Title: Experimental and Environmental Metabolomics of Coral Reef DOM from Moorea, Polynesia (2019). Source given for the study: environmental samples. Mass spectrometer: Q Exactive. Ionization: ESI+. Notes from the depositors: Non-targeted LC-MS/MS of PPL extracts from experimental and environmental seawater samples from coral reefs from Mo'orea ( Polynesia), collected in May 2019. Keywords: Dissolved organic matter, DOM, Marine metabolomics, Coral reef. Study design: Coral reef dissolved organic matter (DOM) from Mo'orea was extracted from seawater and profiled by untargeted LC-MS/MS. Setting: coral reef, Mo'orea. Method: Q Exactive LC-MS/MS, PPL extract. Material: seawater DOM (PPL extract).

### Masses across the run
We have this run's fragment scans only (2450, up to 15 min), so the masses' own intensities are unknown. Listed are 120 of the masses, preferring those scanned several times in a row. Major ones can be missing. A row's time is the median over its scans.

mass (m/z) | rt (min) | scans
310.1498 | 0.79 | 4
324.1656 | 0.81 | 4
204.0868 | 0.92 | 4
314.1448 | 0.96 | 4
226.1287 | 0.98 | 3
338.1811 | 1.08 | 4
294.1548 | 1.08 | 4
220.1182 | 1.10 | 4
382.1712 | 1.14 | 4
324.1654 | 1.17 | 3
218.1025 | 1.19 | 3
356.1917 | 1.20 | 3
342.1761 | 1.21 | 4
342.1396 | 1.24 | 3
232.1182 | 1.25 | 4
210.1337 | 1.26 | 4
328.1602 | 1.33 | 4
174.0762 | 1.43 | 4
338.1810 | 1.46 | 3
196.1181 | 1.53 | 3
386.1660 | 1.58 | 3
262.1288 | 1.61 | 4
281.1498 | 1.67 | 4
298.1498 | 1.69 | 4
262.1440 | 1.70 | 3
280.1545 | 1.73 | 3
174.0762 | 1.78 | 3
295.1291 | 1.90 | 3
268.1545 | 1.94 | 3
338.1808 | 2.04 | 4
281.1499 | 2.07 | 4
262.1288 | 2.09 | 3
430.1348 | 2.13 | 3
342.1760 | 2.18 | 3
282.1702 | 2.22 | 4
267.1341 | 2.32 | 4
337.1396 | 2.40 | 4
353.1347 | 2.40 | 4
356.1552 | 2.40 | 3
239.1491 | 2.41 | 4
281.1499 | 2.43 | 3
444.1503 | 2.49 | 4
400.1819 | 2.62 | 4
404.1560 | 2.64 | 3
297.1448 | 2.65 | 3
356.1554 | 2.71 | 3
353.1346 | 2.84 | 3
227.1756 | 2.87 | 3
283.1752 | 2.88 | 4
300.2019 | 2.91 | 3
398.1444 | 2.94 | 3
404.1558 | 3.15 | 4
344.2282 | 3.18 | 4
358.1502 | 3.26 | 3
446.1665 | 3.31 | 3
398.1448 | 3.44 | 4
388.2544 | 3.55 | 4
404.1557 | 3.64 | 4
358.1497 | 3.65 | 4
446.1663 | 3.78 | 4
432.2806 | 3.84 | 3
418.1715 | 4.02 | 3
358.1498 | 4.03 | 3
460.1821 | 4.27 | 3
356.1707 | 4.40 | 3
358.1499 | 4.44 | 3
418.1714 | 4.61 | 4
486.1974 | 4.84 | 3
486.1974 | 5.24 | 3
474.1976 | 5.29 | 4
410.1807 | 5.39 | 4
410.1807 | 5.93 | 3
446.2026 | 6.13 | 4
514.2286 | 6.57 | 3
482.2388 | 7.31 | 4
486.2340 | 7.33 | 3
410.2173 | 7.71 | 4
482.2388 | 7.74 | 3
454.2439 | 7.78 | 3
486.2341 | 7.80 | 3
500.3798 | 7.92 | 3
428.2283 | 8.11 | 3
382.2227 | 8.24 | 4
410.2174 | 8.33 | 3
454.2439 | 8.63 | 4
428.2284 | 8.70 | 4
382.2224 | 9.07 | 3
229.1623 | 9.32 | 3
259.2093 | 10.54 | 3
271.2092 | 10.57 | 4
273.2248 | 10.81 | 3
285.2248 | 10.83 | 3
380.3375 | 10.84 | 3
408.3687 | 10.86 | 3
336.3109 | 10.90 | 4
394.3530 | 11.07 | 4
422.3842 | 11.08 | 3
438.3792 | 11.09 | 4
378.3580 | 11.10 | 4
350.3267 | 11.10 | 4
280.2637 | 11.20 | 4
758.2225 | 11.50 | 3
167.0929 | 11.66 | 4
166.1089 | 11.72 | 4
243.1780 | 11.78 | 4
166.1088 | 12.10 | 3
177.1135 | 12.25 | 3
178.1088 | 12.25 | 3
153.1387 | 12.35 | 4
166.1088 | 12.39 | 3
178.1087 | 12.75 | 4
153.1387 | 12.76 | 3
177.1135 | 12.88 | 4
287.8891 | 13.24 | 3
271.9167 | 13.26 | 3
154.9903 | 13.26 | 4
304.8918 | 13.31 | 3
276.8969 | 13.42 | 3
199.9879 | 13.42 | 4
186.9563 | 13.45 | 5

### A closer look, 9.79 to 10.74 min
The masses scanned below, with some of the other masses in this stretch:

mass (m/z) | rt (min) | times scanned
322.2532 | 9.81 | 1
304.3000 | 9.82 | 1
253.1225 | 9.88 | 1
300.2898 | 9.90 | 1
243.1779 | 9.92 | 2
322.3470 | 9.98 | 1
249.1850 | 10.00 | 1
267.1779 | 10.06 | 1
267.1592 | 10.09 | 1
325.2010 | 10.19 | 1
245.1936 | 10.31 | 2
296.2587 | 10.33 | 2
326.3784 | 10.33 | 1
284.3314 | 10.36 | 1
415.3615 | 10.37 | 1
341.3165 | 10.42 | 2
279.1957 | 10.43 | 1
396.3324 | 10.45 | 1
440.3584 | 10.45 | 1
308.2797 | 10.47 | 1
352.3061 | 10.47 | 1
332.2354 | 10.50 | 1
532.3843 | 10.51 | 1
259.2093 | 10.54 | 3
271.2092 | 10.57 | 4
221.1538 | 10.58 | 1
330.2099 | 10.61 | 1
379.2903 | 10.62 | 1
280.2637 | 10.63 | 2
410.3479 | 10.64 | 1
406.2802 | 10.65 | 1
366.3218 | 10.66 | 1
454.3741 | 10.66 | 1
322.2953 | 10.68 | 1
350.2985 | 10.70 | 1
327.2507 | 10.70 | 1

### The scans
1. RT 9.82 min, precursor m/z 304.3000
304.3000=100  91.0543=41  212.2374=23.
Benzododecinium, CCCCCCCCCCCC[N+](C)(C)Cc1ccccc1 or a close isomer (C21H38N, [M]+). Class: Benzene and substituted derivatives.
Peak assignments:
  91.0543 C7H7+
  212.2374 C14H30N+ loss of C7H8
  304.3000 precursor

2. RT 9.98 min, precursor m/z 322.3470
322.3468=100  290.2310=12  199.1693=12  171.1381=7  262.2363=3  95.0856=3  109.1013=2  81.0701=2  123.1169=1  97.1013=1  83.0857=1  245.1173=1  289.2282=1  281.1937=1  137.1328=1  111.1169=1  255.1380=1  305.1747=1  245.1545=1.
Ion formula probably C22H44N+. Another ion of the same compound would help confirm this.

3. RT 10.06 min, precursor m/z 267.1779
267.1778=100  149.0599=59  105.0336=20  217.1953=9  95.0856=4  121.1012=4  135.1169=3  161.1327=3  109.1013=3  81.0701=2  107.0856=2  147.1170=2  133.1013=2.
Ion formula probably C16H27OS+. A better scan would help confirm this.

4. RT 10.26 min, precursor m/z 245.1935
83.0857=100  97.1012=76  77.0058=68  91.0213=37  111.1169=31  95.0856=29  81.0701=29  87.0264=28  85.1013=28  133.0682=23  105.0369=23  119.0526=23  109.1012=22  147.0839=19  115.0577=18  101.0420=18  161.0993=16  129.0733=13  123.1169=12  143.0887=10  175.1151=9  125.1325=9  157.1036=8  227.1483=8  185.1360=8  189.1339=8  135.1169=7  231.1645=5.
Tentative formulas, best first: C14H29OS+, score 0.65. The first would be C14H28OS as [M+H]+. Assuming C14H29OS+: fragment formulas: 185.1360 C11H21S+, 175.1151 C9H19OS+, 161.0993 C8H17OS+, 147.0839 C7H15OS+, 143.0887 C8H15S+, 133.0682 C6H13OS+, 129.0733 C7H13S+, 125.1325 C9H17+, 123.1169 C9H15+, 119.0526 C5H11OS+, 115.0577 C6H11S+, 111.1169 C8H15+, 109.1012 C8H13+, 105.0369 C4H9OS+, 101.0420 C5H9S+, 97.1012 C7H13+, 95.0856 C7H11+, 91.0213 C3H7OS+, 87.0264 C4H7S+, 85.1013 C6H13+, 83.0857 C6H11+, 81.0701 C6H9+, 77.0058 C2H5OS+. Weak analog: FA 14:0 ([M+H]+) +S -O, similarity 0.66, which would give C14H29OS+.

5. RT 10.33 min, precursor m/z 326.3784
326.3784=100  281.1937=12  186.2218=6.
Ion formula probably C22H48N+.

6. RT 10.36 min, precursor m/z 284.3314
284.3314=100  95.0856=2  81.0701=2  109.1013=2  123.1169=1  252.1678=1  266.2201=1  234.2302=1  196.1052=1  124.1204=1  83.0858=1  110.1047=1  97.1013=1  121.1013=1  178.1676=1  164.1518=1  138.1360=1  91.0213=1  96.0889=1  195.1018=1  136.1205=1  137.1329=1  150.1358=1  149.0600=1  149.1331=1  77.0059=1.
Ion formula probably C19H42N+.

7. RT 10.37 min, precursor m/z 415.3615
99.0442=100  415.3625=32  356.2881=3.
Likely the lipid CAR 17:0 (C24H48NO4, [M]+). The selected precursor is its M+1 isotope peak.

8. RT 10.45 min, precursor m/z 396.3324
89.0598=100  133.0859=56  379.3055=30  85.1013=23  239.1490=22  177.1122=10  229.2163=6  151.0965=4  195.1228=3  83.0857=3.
Tentatively 2-[2-[2-[2-(2-decoxyethoxy)ethoxy]ethoxy]ethoxy]ethanol, CCCCCCCCCCOCCOCCOCCOCCOCCO or a related isomer (C20H42O6, [M+NH4]+). Class: Organooxygen compounds.
Peak assignments:
  85.1013 C6H13+
  89.0598 C4H9O2+
  133.0859 C6H13O3+
  177.1122 C8H17O4+
  239.1490 C10H23O6+
  379.3055 C20H43O6+ loss of NH3

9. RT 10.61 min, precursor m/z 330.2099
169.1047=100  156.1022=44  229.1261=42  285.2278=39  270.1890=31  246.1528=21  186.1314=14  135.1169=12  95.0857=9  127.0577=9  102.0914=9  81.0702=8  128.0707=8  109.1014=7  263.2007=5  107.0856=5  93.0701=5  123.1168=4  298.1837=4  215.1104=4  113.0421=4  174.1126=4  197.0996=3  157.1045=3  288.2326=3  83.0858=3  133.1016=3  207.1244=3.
Ion C17H32NO3S+, likely [M+H]+ of C17H31NO3S; structure open.
Peak assignments:
  81.0702 C6H9+
  93.0701 C7H9+
  95.0857 C7H11+
  102.0914 C5H12NO+
  107.0856 C8H11+
  109.1014 C8H13+
  123.1168 C9H15+
  127.0577 C7H11S+
  128.0707 C6H10NO2+
  135.1169 C10H15+
  156.1022 C8H14NO2+
  169.1047 C10H17S+
  186.1314 C10H20NS+
  215.1104 C11H19O2S+
  229.1261 C12H21O2S+
  246.1528 C12H24NO2S+ loss of C5H8O
  263.2007 C17H27O2+
  270.1890 C15H28NOS+ loss of C2H4O2
  298.1837 C16H28NO2S+ loss of CH4O

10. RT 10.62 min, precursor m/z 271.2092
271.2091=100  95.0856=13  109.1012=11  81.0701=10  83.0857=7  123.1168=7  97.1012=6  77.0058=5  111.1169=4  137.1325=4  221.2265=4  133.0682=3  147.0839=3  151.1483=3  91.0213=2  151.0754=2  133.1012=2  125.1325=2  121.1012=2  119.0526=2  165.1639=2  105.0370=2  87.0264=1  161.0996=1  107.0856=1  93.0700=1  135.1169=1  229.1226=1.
Ion C16H31OS+, likely [M+H]+ of C16H30OS; structure open.
Peak assignments:
  77.0058 C2H5OS+
  81.0701 C6H9+
  83.0857 C6H11+
  87.0264 C4H7S+
  91.0213 C3H7OS+
  93.0700 C7H9+
  95.0856 C7H11+
  97.1012 C7H13+
  105.0370 C4H9OS+
  107.0856 C8H11+
  109.1012 C8H13+
  111.1169 C8H15+
  119.0526 C5H11OS+
  121.1012 C9H13+
  123.1168 C9H15+
  125.1325 C9H17+
  133.0682 C6H13OS+
  133.1012 C10H13+
  135.1169 C10H15+
  137.1325 C10H17+
  147.0839 C7H15OS+
  151.1483 C11H19+
  161.0996 C8H17OS+
  165.1639 C12H21+
  221.2265 C16H29+ loss of H2OS
  271.2091 precursor

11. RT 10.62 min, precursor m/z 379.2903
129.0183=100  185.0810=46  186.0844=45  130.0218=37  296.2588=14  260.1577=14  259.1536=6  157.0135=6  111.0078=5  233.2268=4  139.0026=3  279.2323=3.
Small ions: 157.0135 C6H5O5+, 129.0183 C5H5O4+.

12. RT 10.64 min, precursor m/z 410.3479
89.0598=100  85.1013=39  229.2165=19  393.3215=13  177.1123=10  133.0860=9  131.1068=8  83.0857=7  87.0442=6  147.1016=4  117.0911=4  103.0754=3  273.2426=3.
Tentatively 2-[2-[2-[2-(2-undecoxyethoxy)ethoxy]ethoxy]ethoxy]ethanol, CCCCCCCCCCCOCCOCCOCCOCCOCCO or a related isomer (C21H44O6, [M+NH4]+). Class: Organooxygen compounds.
Peak assignments:
  83.0857 C6H11+
  85.1013 C6H13+
  87.0442 C4H7O2+
  131.1068 C7H15O2+
  393.3215 C21H45O6+ loss of NH3

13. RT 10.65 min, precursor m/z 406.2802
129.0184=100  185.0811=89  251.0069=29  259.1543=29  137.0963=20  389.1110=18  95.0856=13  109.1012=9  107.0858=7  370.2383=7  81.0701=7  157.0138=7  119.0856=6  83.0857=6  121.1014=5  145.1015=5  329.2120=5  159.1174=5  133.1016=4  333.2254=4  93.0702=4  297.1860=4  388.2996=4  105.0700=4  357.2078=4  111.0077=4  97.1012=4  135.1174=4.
Tentatively CCCCCCOC(=O)C(O)(CC(=O)OCCCC)CC(=O)OCCCC or a related isomer (C20H36O7, [M+NH4]+). Class: Carboxylic acids and derivatives.
Chance of each structure for C20H36O7 [M+NH4]+:
  CCCCCCOC(=O)C(O)(CC(=O)OCCCC)CC(=O)OCCCC: 0.25
  CCCCCCOC(=O)CC(O)(CC(=O)OCCCC)C(=O)OCCCC (in silico): 0.10
  none of these: 0.65
Peak assignments:
  81.0701 C6H9+
  83.0857 C6H11+
  93.0702 C7H9+
  95.0856 C7H11+
  107.0858 C8H11+
  109.1012 C8H13+
  119.0856 C9H11+
  121.1014 C9H13+
  129.0184 C5H5O4+
  133.1016 C10H13+
  137.0963 C9H13O+
  145.1015 C11H13+
  157.0138 C6H5O5+
  159.1174 C12H15+
  185.0811 C9H13O4+
  259.1543 C13H23O5+

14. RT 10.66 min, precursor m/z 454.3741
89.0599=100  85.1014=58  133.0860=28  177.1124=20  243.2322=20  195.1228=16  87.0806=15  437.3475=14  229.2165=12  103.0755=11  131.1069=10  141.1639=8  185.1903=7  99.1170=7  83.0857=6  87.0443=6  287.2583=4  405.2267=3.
Tentatively CCCCCCCCCCCOCCOCCOCCOCCOCCOCCO or a related isomer (C23H48O7, [M+NH4]+). Class: Organooxygen compounds.
Peak assignments:
  83.0857 C6H11+
  85.1014 C6H13+
  87.0443 C4H7O2+
  87.0806 C5H11O+
  89.0599 C4H9O2+
  99.1170 C7H15+
  103.0755 C5H11O2+
  131.1069 C7H15O2+
  133.0860 C6H13O3+
  141.1639 C10H21+
  177.1124 C8H17O4+
  185.1903 C12H25O+
  195.1228 C8H19O5+
  229.2165 C14H29O2+
  243.2322 C15H31O2+
  437.3475 C23H49O7+ loss of NH3

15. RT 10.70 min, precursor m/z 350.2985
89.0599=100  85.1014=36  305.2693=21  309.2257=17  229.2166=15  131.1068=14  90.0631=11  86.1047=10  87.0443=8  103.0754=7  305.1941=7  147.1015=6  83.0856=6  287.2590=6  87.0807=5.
Ion C19H41O5+, likely [M+H]+ of C19H40O5; structure open. Class: Organooxygen compounds. The selected precursor is its M+1 isotope peak.

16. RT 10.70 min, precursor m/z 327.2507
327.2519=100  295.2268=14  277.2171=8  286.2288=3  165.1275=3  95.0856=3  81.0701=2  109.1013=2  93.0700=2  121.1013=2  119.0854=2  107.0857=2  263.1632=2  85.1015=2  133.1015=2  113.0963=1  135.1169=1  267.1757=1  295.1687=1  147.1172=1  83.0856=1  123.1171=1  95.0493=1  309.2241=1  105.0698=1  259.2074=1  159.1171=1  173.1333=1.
Ion formula C17H36NaO4+; adduct and structure open. Another ion of the same compound would help confirm this.

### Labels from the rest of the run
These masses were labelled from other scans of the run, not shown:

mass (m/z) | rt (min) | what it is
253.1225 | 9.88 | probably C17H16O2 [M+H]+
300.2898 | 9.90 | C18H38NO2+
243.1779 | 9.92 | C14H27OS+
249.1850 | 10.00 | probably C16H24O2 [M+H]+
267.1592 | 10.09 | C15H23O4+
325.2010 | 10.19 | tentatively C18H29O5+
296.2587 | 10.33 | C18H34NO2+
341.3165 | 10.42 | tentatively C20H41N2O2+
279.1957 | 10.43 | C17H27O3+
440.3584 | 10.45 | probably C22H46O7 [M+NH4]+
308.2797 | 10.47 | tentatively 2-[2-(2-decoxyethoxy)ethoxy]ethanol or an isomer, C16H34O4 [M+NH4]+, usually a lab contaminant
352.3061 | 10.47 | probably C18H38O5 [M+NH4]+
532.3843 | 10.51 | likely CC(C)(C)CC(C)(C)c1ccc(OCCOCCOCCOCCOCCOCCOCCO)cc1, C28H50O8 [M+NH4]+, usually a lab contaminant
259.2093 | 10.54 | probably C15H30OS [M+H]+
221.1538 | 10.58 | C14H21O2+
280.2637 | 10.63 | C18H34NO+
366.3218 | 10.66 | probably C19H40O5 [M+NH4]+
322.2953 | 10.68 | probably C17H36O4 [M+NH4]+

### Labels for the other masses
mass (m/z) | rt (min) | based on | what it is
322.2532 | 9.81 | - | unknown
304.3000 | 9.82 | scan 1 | Benzododecinium or an isomer, C21H38N [M]+, usually a lab contaminant
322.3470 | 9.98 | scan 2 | tentatively C22H44N+
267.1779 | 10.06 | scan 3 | tentatively C16H27OS+
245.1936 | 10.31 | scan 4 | unknown
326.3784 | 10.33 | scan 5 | tentatively C22H48N+
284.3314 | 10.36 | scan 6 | tentatively C19H42N+
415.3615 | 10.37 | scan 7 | perhaps an isotope peak of C24H48NO4+
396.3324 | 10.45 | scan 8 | tentatively 2-[2-[2-[2-(2-decoxyethoxy)ethoxy]ethoxy]ethoxy]ethanol or an isomer, C20H42O6 [M+NH4]+, usually a lab contaminant
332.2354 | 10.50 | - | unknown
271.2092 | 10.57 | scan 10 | probably C16H30OS [M+H]+
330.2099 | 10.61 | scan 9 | probably C17H31NO3S [M+H]+
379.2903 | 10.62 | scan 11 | unknown
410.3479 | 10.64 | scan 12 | tentatively 2-[2-[2-[2-(2-undecoxyethoxy)ethoxy]ethoxy]ethoxy]ethanol or an isomer, C21H44O6 [M+NH4]+, usually a lab contaminant
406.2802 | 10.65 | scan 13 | tentatively CCCCCCOC(=O)C(O)(CC(=O)OCCCC)CC(=O)OCCCC or an isomer, C20H36O7 [M+NH4]+, usually a lab contaminant
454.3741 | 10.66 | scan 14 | tentatively CCCCCCCCCCCOCCOCCOCCOCCOCCOCCO or an isomer, C23H48O7 [M+NH4]+, usually a lab contaminant
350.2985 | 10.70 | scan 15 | perhaps an isotope peak of C19H41O5+
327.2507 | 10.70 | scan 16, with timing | probably [M+Na]+ of the molecule that gives 322.2953 (C17H36O4)

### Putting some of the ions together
- At 10.68 min, 2 masses probably come from one molecule, C17H36O4: 322.2953 [M+NH4]+ and 327.2507 [M+Na]+.